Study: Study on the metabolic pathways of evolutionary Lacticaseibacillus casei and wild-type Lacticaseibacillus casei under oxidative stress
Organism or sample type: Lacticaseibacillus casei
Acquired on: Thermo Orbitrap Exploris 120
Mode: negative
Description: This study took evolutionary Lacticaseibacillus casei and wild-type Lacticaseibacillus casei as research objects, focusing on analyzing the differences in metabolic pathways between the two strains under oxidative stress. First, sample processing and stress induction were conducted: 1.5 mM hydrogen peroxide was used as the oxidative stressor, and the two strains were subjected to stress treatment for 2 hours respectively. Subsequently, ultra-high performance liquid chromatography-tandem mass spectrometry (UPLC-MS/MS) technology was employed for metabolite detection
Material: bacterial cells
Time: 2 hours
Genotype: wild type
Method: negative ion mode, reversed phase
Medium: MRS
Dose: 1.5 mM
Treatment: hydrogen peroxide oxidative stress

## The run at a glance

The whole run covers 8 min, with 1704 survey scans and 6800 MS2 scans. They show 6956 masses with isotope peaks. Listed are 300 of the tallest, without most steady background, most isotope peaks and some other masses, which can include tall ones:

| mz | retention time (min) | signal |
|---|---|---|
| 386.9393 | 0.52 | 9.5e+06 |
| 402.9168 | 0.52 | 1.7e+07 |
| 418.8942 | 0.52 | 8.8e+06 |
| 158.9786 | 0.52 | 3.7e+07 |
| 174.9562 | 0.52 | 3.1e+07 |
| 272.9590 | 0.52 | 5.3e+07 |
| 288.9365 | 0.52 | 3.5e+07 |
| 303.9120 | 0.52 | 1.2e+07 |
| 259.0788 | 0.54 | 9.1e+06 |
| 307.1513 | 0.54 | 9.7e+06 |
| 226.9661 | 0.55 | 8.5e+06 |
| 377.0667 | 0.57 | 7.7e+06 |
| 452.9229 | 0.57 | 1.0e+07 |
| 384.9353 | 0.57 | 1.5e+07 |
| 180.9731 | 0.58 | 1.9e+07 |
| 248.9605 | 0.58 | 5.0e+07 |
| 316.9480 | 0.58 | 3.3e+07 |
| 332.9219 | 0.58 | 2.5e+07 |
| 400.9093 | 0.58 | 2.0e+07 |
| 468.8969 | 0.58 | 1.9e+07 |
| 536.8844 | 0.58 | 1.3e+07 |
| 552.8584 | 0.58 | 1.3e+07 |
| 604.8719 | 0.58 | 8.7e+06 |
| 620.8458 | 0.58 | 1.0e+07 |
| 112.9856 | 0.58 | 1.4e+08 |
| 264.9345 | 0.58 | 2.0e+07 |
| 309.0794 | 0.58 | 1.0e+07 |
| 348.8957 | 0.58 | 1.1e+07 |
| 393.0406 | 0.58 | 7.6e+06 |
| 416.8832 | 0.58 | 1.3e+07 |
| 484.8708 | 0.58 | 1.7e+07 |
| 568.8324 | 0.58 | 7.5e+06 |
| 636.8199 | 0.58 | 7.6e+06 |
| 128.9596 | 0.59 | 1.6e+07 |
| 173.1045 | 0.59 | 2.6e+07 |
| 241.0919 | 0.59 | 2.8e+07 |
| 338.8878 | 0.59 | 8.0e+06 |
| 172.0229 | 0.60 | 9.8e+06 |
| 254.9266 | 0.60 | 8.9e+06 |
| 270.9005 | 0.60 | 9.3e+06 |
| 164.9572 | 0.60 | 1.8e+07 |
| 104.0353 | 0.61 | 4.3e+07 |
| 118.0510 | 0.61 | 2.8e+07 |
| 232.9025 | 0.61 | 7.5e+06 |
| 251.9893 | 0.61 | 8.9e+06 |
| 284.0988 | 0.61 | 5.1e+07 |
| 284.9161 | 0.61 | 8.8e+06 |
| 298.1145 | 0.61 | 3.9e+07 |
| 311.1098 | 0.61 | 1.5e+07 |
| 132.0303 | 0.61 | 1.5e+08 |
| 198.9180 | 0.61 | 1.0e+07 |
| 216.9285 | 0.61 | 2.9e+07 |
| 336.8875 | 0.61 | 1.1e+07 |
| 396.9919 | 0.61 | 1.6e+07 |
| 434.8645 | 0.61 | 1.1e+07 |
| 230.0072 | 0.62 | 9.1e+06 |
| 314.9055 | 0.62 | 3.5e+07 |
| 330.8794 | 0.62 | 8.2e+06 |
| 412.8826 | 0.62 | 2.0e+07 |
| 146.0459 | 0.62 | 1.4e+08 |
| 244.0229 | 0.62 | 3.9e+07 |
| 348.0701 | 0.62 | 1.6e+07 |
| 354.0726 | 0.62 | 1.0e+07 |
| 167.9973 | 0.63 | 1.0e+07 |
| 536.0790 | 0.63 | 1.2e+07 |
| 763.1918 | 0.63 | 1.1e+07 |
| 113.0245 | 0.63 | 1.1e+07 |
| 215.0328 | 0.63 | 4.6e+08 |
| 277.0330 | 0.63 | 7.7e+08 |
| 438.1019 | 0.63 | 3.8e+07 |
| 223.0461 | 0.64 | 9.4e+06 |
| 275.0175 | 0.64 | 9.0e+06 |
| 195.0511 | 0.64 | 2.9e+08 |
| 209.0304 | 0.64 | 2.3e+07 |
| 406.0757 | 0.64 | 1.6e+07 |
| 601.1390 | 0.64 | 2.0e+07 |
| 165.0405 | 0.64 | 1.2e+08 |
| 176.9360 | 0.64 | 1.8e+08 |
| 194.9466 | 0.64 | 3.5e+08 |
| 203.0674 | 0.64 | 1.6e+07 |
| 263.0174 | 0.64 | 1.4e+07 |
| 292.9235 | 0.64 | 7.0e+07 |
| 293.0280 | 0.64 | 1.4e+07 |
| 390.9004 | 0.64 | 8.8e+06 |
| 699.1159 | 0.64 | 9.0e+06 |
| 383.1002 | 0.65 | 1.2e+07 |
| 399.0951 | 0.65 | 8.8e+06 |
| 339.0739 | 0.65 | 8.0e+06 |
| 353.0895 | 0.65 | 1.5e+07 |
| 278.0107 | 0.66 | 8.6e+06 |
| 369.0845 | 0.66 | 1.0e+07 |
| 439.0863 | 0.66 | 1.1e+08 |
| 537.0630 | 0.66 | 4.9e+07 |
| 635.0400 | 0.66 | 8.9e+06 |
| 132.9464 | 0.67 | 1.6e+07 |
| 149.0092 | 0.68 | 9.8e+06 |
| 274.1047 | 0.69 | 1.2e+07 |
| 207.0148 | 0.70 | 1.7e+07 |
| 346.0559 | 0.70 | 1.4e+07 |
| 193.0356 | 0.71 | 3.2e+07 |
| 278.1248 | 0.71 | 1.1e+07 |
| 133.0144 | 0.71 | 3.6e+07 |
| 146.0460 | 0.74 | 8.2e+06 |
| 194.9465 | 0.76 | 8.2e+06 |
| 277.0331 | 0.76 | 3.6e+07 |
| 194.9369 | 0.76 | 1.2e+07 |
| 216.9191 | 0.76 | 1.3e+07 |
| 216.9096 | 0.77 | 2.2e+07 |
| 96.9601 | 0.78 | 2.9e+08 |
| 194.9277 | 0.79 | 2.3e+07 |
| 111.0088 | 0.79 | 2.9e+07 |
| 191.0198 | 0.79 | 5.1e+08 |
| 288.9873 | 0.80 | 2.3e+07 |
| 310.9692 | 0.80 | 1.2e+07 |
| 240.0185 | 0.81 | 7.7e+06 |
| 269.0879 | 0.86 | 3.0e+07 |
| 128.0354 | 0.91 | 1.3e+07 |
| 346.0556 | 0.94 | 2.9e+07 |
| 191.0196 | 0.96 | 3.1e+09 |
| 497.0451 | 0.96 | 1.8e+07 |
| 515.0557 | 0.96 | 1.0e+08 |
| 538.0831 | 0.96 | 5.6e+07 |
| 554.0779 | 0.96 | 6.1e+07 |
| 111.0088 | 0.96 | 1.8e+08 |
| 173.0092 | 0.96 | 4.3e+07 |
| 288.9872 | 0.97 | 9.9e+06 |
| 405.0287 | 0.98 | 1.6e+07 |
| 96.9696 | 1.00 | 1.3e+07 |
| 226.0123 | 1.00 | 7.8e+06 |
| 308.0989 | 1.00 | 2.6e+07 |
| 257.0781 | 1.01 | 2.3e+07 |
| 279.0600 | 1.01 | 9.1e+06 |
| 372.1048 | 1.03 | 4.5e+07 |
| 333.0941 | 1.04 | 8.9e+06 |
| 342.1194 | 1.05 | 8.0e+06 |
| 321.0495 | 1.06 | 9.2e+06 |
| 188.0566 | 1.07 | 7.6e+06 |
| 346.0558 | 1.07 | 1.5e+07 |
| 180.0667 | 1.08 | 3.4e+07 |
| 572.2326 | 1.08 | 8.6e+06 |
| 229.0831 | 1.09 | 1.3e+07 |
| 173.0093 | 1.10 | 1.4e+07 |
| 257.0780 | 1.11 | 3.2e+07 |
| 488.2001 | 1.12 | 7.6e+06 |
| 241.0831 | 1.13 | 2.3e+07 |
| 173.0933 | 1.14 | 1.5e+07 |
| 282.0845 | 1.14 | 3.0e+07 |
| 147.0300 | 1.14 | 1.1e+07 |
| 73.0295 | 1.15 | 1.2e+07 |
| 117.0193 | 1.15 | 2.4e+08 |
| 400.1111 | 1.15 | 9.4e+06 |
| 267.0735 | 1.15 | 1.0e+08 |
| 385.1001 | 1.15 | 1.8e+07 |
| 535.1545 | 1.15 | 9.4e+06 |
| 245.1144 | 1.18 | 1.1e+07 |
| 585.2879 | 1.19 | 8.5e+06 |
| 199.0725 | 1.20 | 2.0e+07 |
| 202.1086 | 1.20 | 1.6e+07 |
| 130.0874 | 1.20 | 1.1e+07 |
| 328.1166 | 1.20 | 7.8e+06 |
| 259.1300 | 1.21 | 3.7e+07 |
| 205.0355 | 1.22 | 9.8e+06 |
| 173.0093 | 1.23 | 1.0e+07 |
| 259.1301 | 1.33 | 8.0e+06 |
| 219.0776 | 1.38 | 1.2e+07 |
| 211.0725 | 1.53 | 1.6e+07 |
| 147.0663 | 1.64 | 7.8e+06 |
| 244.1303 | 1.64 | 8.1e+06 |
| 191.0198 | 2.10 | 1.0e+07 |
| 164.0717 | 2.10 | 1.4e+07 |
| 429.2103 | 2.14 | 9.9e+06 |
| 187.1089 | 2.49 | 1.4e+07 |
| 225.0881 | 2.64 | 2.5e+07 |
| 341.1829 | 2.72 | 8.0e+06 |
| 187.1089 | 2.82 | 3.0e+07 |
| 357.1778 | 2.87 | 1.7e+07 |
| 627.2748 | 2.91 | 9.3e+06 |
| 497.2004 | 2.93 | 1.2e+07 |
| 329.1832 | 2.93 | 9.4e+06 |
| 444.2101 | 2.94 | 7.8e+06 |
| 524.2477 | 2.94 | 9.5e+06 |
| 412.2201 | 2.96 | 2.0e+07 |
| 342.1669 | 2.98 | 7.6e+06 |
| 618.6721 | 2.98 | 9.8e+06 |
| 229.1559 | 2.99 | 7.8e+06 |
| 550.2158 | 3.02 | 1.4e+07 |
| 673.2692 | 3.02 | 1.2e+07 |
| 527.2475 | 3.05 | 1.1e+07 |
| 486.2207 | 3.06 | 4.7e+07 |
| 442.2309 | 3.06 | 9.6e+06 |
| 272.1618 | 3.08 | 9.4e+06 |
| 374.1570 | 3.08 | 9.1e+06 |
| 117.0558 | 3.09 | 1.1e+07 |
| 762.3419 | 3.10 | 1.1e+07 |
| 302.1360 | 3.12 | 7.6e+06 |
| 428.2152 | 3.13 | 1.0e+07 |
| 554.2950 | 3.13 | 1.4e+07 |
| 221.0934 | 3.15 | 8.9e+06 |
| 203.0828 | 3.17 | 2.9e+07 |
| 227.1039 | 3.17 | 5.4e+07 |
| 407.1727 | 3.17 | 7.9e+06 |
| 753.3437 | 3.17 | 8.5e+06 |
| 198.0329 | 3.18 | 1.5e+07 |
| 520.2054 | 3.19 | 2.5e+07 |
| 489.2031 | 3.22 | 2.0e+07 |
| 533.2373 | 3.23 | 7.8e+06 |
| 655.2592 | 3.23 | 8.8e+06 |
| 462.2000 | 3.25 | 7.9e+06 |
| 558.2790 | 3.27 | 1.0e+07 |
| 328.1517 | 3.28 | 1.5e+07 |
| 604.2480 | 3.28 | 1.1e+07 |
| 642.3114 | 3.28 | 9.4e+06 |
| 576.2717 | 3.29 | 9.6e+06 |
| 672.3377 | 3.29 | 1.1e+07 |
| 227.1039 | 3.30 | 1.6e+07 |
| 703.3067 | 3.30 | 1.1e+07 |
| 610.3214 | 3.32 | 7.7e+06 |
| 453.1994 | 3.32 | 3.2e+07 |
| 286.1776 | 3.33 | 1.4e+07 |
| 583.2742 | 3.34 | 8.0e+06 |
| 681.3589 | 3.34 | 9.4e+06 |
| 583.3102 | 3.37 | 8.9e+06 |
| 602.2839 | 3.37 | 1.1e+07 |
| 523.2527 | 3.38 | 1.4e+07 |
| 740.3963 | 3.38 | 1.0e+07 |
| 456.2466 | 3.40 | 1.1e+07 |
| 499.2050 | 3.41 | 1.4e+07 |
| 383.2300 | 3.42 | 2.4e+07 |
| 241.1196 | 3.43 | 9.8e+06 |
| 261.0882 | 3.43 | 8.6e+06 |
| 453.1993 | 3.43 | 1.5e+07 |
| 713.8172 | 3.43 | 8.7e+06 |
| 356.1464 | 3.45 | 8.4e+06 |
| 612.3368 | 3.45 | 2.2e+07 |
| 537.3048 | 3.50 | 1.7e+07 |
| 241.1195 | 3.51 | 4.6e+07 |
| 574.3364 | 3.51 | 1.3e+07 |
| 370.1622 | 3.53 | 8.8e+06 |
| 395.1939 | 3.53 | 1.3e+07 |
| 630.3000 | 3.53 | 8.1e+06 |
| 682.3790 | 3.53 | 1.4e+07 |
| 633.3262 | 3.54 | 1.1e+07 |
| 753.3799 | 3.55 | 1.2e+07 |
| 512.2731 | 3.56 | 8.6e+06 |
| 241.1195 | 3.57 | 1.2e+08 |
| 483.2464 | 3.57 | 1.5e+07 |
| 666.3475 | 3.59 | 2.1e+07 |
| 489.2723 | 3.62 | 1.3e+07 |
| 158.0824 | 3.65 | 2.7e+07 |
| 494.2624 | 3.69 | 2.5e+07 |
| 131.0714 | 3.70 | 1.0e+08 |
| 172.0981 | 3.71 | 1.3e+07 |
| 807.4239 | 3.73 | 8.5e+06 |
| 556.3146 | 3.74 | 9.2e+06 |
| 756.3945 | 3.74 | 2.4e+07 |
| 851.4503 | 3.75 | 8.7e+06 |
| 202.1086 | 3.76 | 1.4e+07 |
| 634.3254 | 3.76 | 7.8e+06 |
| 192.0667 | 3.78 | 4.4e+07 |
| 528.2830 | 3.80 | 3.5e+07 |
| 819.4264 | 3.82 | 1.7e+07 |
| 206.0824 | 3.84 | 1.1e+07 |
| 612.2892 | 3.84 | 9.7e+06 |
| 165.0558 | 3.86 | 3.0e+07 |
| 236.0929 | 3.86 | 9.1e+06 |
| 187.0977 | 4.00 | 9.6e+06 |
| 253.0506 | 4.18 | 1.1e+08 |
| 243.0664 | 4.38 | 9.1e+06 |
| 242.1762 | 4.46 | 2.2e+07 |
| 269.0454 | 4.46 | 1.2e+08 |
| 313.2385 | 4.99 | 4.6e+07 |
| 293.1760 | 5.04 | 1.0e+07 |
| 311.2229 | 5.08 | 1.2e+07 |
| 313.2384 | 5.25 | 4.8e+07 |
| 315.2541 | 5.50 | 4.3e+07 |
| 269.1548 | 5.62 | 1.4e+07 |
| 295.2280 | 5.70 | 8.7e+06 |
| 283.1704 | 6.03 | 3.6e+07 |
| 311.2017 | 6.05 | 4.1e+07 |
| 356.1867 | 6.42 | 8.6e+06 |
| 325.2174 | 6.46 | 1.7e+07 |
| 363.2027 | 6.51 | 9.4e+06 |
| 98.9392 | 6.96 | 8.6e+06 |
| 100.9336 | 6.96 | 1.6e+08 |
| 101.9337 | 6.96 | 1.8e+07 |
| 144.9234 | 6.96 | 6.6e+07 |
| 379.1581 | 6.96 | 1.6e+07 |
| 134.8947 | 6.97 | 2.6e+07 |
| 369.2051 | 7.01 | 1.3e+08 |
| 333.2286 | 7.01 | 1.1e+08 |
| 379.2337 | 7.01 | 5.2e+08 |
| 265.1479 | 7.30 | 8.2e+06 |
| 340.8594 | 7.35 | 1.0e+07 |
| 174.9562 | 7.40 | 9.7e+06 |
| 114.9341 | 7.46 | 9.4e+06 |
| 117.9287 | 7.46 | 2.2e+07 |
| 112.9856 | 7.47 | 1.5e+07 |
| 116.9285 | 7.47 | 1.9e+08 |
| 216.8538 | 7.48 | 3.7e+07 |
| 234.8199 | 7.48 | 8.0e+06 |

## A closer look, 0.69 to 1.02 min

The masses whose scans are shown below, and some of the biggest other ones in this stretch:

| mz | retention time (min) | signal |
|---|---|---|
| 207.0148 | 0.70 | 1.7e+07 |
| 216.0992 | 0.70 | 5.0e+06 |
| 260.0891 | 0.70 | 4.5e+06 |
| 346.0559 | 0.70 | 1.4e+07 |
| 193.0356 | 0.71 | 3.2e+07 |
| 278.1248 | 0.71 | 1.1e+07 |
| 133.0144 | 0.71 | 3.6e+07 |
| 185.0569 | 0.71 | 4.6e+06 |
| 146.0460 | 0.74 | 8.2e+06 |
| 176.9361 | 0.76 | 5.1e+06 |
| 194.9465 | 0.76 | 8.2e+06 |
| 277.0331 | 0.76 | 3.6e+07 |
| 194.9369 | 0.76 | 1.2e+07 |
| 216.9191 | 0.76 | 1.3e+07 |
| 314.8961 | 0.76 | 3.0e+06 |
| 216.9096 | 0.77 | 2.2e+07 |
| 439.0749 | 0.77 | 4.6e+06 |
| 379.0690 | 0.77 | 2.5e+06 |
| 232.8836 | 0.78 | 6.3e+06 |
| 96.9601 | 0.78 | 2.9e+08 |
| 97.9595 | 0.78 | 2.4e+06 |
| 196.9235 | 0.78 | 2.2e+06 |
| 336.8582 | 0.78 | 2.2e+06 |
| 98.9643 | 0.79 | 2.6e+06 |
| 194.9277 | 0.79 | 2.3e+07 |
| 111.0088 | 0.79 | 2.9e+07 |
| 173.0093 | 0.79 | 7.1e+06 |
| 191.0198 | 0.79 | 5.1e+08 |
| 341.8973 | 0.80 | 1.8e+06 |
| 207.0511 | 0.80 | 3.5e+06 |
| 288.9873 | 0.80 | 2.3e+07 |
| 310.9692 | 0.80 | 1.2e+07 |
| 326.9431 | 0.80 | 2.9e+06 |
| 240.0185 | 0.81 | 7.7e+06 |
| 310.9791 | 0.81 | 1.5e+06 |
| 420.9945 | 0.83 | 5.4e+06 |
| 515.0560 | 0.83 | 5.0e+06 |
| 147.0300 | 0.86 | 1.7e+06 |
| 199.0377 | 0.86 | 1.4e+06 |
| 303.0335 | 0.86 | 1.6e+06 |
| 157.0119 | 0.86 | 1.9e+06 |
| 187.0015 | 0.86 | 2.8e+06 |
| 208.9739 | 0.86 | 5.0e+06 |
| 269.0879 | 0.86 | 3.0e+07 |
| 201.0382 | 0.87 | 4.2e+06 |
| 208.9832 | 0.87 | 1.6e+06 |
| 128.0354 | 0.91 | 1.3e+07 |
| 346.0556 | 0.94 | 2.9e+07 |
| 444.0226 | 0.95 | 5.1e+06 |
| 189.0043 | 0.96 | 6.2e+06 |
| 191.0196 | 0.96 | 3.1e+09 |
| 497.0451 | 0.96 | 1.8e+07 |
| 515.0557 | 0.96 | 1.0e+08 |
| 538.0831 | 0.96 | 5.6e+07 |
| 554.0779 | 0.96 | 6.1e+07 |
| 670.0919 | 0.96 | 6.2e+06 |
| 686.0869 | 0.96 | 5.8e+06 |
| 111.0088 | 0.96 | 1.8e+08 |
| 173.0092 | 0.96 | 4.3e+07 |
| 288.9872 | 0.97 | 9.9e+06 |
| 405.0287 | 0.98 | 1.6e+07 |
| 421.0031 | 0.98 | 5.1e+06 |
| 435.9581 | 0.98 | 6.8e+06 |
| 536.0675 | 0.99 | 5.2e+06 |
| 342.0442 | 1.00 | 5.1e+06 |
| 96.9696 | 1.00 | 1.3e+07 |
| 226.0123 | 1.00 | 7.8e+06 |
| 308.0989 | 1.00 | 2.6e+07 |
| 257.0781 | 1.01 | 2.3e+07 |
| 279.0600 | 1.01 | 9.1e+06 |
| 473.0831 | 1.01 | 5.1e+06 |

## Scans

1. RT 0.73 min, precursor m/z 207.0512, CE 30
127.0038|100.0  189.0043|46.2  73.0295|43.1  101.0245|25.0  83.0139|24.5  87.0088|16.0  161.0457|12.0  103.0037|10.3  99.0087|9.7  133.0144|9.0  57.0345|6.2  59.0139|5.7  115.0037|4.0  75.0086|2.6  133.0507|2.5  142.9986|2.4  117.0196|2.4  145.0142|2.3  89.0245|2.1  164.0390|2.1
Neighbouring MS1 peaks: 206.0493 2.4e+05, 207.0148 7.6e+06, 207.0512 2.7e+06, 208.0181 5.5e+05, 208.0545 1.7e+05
Ion formula C7H11O7-; adduct and structure open.
Peak formulas, by exact mass:
- 57.0345: C3H5O-
- 59.0139: C2H3O2-
- 73.0295: C3H5O2-
- 83.0139: C4H3O2-
- 87.0088: C3H3O3-
- 99.0087: C4H3O3-
- 101.0245: C4H5O3-
- 103.0037: C3H3O4-
- 115.0037: C4H3O4- (loss of C3H8O3)
- 127.0038: C5H3O4-
- 133.0144: C4H5O5- (loss of C3H6O2)
- 161.0457: C6H9O5- (loss of CH2O2)

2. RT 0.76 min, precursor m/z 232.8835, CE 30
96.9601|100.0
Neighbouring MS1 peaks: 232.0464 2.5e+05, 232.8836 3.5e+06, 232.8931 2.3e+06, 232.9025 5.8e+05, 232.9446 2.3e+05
Likely inorganic or metal-containing ion. This scan alone may not settle the call. The spectrum may be mixed.

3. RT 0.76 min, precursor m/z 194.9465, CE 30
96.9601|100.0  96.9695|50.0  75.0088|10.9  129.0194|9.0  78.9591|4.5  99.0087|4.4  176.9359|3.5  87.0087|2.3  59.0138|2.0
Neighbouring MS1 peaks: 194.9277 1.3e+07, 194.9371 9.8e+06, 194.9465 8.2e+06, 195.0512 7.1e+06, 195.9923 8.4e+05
Likely inorganic or metal-containing ion. The spectrum may be mixed.

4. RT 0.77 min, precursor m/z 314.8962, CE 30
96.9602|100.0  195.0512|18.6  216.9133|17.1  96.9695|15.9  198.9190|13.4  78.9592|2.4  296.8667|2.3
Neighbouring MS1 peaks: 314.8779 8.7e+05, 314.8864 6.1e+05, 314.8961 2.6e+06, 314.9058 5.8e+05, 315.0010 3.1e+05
Likely inorganic or metal-containing ion.

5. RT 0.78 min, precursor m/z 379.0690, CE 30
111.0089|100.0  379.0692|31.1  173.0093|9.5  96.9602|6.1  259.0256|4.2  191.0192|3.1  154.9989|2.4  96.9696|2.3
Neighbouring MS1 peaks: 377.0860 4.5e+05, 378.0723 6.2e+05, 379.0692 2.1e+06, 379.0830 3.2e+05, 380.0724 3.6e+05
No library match. No confident formula. Low-mass fragments fit 173.0093 C6H5O6-, 111.0089 C5H3O3-.

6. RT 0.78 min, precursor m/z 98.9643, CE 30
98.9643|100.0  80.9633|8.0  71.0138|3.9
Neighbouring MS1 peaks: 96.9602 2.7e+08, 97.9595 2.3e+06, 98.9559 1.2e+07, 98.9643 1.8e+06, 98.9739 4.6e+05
Likely inorganic or metal-containing ion. This scan alone may not settle the call. The spectrum may be mixed.

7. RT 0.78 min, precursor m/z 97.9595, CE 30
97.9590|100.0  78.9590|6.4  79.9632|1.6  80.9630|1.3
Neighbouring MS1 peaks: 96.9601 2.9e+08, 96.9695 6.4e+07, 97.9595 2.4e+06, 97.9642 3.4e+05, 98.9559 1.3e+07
Likely inorganic or metal-containing ion.

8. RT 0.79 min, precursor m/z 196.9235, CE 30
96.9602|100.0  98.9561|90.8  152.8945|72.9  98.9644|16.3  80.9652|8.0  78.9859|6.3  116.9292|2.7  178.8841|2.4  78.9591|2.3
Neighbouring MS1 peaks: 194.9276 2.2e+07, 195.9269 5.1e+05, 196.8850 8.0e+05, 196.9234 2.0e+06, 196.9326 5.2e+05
Likely inorganic or metal-containing ion.

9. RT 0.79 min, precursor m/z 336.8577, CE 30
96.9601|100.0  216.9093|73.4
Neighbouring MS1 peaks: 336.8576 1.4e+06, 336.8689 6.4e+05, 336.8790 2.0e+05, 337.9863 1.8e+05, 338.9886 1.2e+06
Likely inorganic or metal-containing ion.

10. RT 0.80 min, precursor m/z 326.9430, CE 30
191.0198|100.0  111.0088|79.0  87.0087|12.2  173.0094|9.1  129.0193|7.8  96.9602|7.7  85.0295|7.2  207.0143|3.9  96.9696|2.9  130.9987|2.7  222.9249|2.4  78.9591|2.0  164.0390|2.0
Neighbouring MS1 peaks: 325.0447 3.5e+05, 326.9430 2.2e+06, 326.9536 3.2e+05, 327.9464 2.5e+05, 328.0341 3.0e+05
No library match. No confident formula. Low-mass fragments fit 111.0088 C5H3O3-, 87.0087 C3H3O3-, 85.0295 C4H5O2-.

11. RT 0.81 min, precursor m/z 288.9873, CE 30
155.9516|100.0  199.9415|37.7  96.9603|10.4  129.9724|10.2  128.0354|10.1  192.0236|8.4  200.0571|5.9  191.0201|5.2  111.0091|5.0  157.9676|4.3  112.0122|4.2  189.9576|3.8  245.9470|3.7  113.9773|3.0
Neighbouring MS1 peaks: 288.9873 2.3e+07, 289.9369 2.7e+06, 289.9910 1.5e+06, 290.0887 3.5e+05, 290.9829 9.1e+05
Likely inorganic or metal-containing ion.

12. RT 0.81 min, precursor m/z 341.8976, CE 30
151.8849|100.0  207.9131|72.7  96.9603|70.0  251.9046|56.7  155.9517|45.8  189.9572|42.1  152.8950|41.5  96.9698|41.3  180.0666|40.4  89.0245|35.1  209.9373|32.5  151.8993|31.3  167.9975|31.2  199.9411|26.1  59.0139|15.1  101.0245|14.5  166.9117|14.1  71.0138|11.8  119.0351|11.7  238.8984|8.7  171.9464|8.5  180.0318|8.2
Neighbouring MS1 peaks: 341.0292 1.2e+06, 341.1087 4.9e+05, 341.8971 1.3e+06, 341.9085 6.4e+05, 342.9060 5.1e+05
Likely inorganic or metal-containing ion. The spectrum may be mixed.

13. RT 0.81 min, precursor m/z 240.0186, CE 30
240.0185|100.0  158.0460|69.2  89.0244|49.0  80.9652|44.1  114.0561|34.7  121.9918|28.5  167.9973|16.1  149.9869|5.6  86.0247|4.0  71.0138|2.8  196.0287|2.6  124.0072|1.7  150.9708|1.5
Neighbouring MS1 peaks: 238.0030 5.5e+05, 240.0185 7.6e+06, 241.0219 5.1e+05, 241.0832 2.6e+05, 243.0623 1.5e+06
C6H10NO7S-; most likely C6H11NO7S as [M-H]-. No structure assigned. Likely class: Carboxylic acids and derivatives.
Peak formulas, by exact mass:
- 71.0138: C3H3O2-
- 80.9652: HO3S-
- 86.0247: C3H4NO2-
- 89.0244: C3H5O3-
- 114.0561: C5H8NO2-
- 121.9918: C2H4NO3S-
- 149.9869: C3H4NO4S- (loss of C3H6O3)
- 158.0460: C6H8NO4- (loss of H2O3S)
- 167.9973: C3H6NO5S- (loss of C3H4O2)
- 240.0185: precursor
Structure candidates for C6H11NO7S [M-H]-, most likely first:
- CC(O)C(=O)NC(CS(=O)(=O)O)C(=O)O (in silico) 0.14
- CC(OC(=O)C(N)CS(=O)(=O)O)C(=O)O (in silico) 0.07
- something else 0.79

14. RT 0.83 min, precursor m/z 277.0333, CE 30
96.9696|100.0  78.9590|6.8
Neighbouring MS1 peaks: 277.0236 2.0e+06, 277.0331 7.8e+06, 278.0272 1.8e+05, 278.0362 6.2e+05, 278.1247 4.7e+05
Ion formula C6H14O10P-; adduct and structure open. Likely class: Organic phosphoric acids and derivatives.
Peak formulas, by exact mass:
- 78.9590: O3P-
- 96.9696: H2O4P-

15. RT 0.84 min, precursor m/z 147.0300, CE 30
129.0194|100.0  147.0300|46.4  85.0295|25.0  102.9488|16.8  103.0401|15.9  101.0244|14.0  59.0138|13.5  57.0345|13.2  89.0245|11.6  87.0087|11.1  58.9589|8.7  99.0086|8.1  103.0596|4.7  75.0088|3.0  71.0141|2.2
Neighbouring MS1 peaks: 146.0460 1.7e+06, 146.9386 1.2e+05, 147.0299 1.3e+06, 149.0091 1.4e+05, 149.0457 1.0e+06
Ion formula C5H7O5-; adduct and structure open. Likely class: Fatty Acyls.
Peak formulas, by exact mass:
- 57.0345: C3H5O- (loss of C2H2O4)
- 59.0138: C2H3O2- (loss of C3H4O3)
- 85.0295: C4H5O2- (loss of CH2O3)
- 87.0087: C3H3O3- (loss of C2H4O2)
- 89.0245: C3H5O3- (loss of C2H2O2)
- 99.0086: C4H3O3- (loss of CH4O2)
- 101.0244: C4H5O3- (loss of CH2O2)
- 103.0401: C4H7O3- (loss of CO2)
- 129.0194: C5H5O4- (loss of H2O)
- 147.0300: precursor

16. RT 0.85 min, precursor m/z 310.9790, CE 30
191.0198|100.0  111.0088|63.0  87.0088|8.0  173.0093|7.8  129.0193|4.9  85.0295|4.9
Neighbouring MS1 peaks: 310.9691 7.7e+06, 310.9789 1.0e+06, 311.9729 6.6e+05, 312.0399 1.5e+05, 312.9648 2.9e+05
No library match. No confident formula. Low-mass fragments fit 111.0088 C5H3O3-, 87.0088 C3H3O3-. The spectrum may be mixed.

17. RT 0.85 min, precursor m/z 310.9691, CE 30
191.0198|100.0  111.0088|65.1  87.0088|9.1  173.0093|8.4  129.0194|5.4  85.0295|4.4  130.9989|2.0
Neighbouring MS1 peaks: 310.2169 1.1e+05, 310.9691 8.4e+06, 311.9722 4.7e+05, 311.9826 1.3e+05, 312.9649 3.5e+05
Ion formula C6H8NaO11S-; adduct and structure open. This ion alone may not settle the call. Some main peaks are unassigned, so the spectrum may be mixed.

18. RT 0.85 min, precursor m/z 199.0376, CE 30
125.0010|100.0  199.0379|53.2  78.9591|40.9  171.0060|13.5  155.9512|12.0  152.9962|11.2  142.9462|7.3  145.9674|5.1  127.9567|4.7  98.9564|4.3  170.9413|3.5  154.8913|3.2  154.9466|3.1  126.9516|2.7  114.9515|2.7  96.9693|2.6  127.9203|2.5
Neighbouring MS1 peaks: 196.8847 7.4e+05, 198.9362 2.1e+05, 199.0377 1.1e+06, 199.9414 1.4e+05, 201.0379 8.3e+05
Tentative composition C5H12O6P-.
Peak formulas, by exact mass:
- 78.9591: O3P-
- 125.0010: C2H6O4P- (loss of C3H6O2)
- 152.9962: C3H6O5P- (loss of C2H6O)
- 171.0060: C3H8O6P- (loss of C2H4)
- 199.0379: precursor

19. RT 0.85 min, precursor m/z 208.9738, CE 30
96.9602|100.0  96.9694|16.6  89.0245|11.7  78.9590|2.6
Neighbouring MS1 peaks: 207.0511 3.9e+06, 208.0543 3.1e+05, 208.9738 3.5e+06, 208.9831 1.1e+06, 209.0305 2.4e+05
Likely inorganic or metal-containing ion.

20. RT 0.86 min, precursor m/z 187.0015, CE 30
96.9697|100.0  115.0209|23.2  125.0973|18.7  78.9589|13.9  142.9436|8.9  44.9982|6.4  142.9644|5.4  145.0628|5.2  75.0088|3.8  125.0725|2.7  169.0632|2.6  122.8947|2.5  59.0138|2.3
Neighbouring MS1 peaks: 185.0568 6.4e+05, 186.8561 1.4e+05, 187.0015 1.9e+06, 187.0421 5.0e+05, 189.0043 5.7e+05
C3H8O7P-; most likely C3H9O7P as [M-H]-. No structure assigned.
Peak formulas, by exact mass:
- 44.9982: CHO2-
- 78.9589: O3P-
- 96.9697: H2O4P- (loss of C3H6O3)
Structure candidates for C3H9O7P [M-H]-, most likely first:
- 1,2,3-trihydroxypropyl dihydrogen phosphate, O=P(O)(O)OC(O)C(O)CO 0.24
- [(2R)-2,3,3-trihydroxypropyl] dihydrogen phosphate, O=P(O)(O)OCC(O)C(O)O 0.21
- [(2R)-2-hydroperoxy-3-hydroxypropyl] dihydrogen phosphate, O=P(O)(O)OCC(CO)OO 0.04
- 3,3,3-trihydroxypropyl dihydrogen phosphate, O=P(O)(O)OCCC(O)(O)O 0.04
- something else 0.47

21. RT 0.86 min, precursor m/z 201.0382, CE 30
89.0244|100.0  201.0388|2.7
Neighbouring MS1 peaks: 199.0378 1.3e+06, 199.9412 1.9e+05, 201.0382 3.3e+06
C6H10NaO6-; most likely C6H12O6 as [M+Na-2H]-. No structure assigned. This ion alone may not settle the call.
Peak formulas, by exact mass:
- 89.0244: C3H5O3-
- 201.0388: precursor

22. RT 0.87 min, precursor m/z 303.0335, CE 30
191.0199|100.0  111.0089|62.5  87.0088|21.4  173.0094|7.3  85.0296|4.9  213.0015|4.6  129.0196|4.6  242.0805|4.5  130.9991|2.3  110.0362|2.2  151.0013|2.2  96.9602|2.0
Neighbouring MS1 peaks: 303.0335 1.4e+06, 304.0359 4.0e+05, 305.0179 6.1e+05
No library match. No confident formula. Low-mass fragments fit 173.0094 C6H5O6-, 111.0089 C5H3O3-, 87.0088 C3H3O3-.

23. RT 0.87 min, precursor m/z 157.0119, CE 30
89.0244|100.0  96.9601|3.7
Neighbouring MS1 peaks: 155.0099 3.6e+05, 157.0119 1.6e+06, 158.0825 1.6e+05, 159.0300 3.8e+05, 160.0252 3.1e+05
Tentative composition C4H6NaO5-. This ion alone may not settle the call.
Peak formulas, by exact mass:
- 89.0244: C3H5O3- (loss of CHNaO2)

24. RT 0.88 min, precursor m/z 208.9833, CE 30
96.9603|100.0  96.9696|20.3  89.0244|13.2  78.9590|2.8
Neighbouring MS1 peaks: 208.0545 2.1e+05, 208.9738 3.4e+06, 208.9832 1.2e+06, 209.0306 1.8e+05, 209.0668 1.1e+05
Comes out with scan 20, and the two masses fit one molecule, C3H9O7P, as [M-H]- there and [M+Na-2H]- here. The ion is then C3H7NaO7P-.

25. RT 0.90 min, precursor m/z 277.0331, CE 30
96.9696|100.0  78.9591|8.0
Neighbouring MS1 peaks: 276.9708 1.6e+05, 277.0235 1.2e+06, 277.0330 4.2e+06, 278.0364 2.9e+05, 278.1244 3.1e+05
Ion formula C6H14O10P-; adduct and structure open. Likely class: Organic phosphoric acids and derivatives.
Peak formulas, by exact mass:
- 78.9591: O3P-
- 96.9696: H2O4P-

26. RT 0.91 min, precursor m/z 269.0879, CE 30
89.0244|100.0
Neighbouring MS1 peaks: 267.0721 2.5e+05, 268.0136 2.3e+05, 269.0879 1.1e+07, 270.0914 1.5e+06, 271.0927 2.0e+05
Ion formula C9H17O9-; adduct and structure open.
Peak formulas, by exact mass:
- 89.0244: C3H5O3-

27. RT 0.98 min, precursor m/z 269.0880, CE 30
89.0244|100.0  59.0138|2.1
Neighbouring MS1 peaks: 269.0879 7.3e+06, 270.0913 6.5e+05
Ion formula C9H17O9-; adduct and structure open.
Peak formulas, by exact mass:
- 89.0244: C3H5O3-

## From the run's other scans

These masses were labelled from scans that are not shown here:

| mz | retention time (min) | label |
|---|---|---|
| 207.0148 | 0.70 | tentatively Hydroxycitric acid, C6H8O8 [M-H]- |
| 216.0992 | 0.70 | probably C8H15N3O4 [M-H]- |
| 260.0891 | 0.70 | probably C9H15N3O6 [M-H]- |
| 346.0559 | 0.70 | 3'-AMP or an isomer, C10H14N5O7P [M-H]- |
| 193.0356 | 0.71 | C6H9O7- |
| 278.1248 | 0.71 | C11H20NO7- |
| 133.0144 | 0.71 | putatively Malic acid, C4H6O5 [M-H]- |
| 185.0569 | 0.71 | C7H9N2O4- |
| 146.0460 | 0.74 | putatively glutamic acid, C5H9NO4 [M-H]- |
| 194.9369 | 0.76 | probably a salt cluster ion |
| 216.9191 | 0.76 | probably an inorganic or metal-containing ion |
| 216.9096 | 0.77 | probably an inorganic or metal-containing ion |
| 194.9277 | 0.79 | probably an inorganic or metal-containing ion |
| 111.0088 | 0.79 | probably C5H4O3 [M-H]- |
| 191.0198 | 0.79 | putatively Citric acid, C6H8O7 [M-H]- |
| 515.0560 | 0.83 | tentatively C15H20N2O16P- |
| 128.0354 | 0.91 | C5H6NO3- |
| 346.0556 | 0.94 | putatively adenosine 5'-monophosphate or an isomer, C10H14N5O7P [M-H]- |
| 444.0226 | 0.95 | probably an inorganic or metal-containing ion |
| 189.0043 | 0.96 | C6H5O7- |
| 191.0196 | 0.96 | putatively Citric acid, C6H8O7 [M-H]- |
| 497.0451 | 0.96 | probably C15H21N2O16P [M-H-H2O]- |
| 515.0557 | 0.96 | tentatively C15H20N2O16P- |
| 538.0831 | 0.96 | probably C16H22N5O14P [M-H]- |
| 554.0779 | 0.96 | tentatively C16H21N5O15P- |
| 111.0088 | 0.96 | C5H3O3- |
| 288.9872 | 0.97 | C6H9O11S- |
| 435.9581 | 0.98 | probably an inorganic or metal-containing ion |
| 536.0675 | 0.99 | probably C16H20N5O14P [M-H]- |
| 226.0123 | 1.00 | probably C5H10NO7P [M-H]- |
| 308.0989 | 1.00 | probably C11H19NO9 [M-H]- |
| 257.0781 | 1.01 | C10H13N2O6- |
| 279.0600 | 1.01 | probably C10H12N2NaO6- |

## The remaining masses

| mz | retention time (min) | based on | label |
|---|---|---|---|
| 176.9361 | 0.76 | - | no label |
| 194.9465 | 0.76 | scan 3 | probably an inorganic or metal-containing ion |
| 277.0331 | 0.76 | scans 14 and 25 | C6H14O10P- |
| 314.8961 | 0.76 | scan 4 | probably an inorganic or metal-containing ion |
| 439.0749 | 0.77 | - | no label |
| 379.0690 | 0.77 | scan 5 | no label |
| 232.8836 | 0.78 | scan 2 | probably an inorganic or metal-containing ion |
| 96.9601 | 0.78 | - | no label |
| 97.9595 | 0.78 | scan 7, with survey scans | probably an isotope peak of 96.9601 |
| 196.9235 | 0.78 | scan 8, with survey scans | probably an isotope peak of 194.9277 |
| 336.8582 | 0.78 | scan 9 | probably an inorganic or metal-containing ion |
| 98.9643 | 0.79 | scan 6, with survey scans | probably an isotope peak of 96.9601 |
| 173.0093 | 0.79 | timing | probably [M-H-H2O]- of the molecule that gives 191.0198 (putatively Citric acid) |
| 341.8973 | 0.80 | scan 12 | probably an inorganic or metal-containing ion |
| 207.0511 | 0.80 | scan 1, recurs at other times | C7H11O7- (perhaps background, or a peak's tail) |
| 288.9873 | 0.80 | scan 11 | probably an inorganic or metal-containing ion |
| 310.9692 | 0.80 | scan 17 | probably C6H8NaO11S- (the spectrum may be mixed) |
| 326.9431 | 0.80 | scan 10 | no label |
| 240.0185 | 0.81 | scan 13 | probably C6H11NO7S [M-H]- |
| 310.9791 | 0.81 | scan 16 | no label |
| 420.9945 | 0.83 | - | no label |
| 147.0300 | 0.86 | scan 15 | C5H7O5- |
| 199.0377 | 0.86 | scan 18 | tentatively C5H12O6P- |
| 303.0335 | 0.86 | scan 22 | no label |
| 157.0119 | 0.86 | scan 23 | tentatively C4H6NaO5- |
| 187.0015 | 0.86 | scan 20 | probably C3H9O7P [M-H]- |
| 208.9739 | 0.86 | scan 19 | probably an inorganic or metal-containing ion |
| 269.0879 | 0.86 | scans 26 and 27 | C9H17O9- |
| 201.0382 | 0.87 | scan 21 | probably C6H12O6 [M+Na-2H]- |
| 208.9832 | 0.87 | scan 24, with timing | probably [M+Na-2H]- of the molecule that gives 187.0015 (C3H9O7P) |
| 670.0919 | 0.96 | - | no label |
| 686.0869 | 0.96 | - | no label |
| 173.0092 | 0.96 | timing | probably [M-H-H2O]- of the molecule that gives 191.0196 (putatively Citric acid) |
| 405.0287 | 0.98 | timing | probably [2M+Na-2H]- of the molecule that gives 191.0196 (putatively Citric acid) |
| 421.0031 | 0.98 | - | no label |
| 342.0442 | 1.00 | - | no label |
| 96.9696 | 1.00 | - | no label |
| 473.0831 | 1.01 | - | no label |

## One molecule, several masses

- At 0.79 min, 2 masses probably come from one molecule, putatively Citric acid (C6H8O7): 191.0198 [M-H]- and 173.0093 [M-H-H2O]-.
- At 0.86 min, 2 masses probably come from one molecule, C3H9O7P: 187.0015 [M-H]- and 208.9832 [M+Na-2H]-.
- At 0.96 min, 3 masses probably come from one molecule, putatively Citric acid (C6H8O7): 191.0196 [M-H]-, 173.0092 [M-H-H2O]- and 405.0287 [2M+Na-2H]-.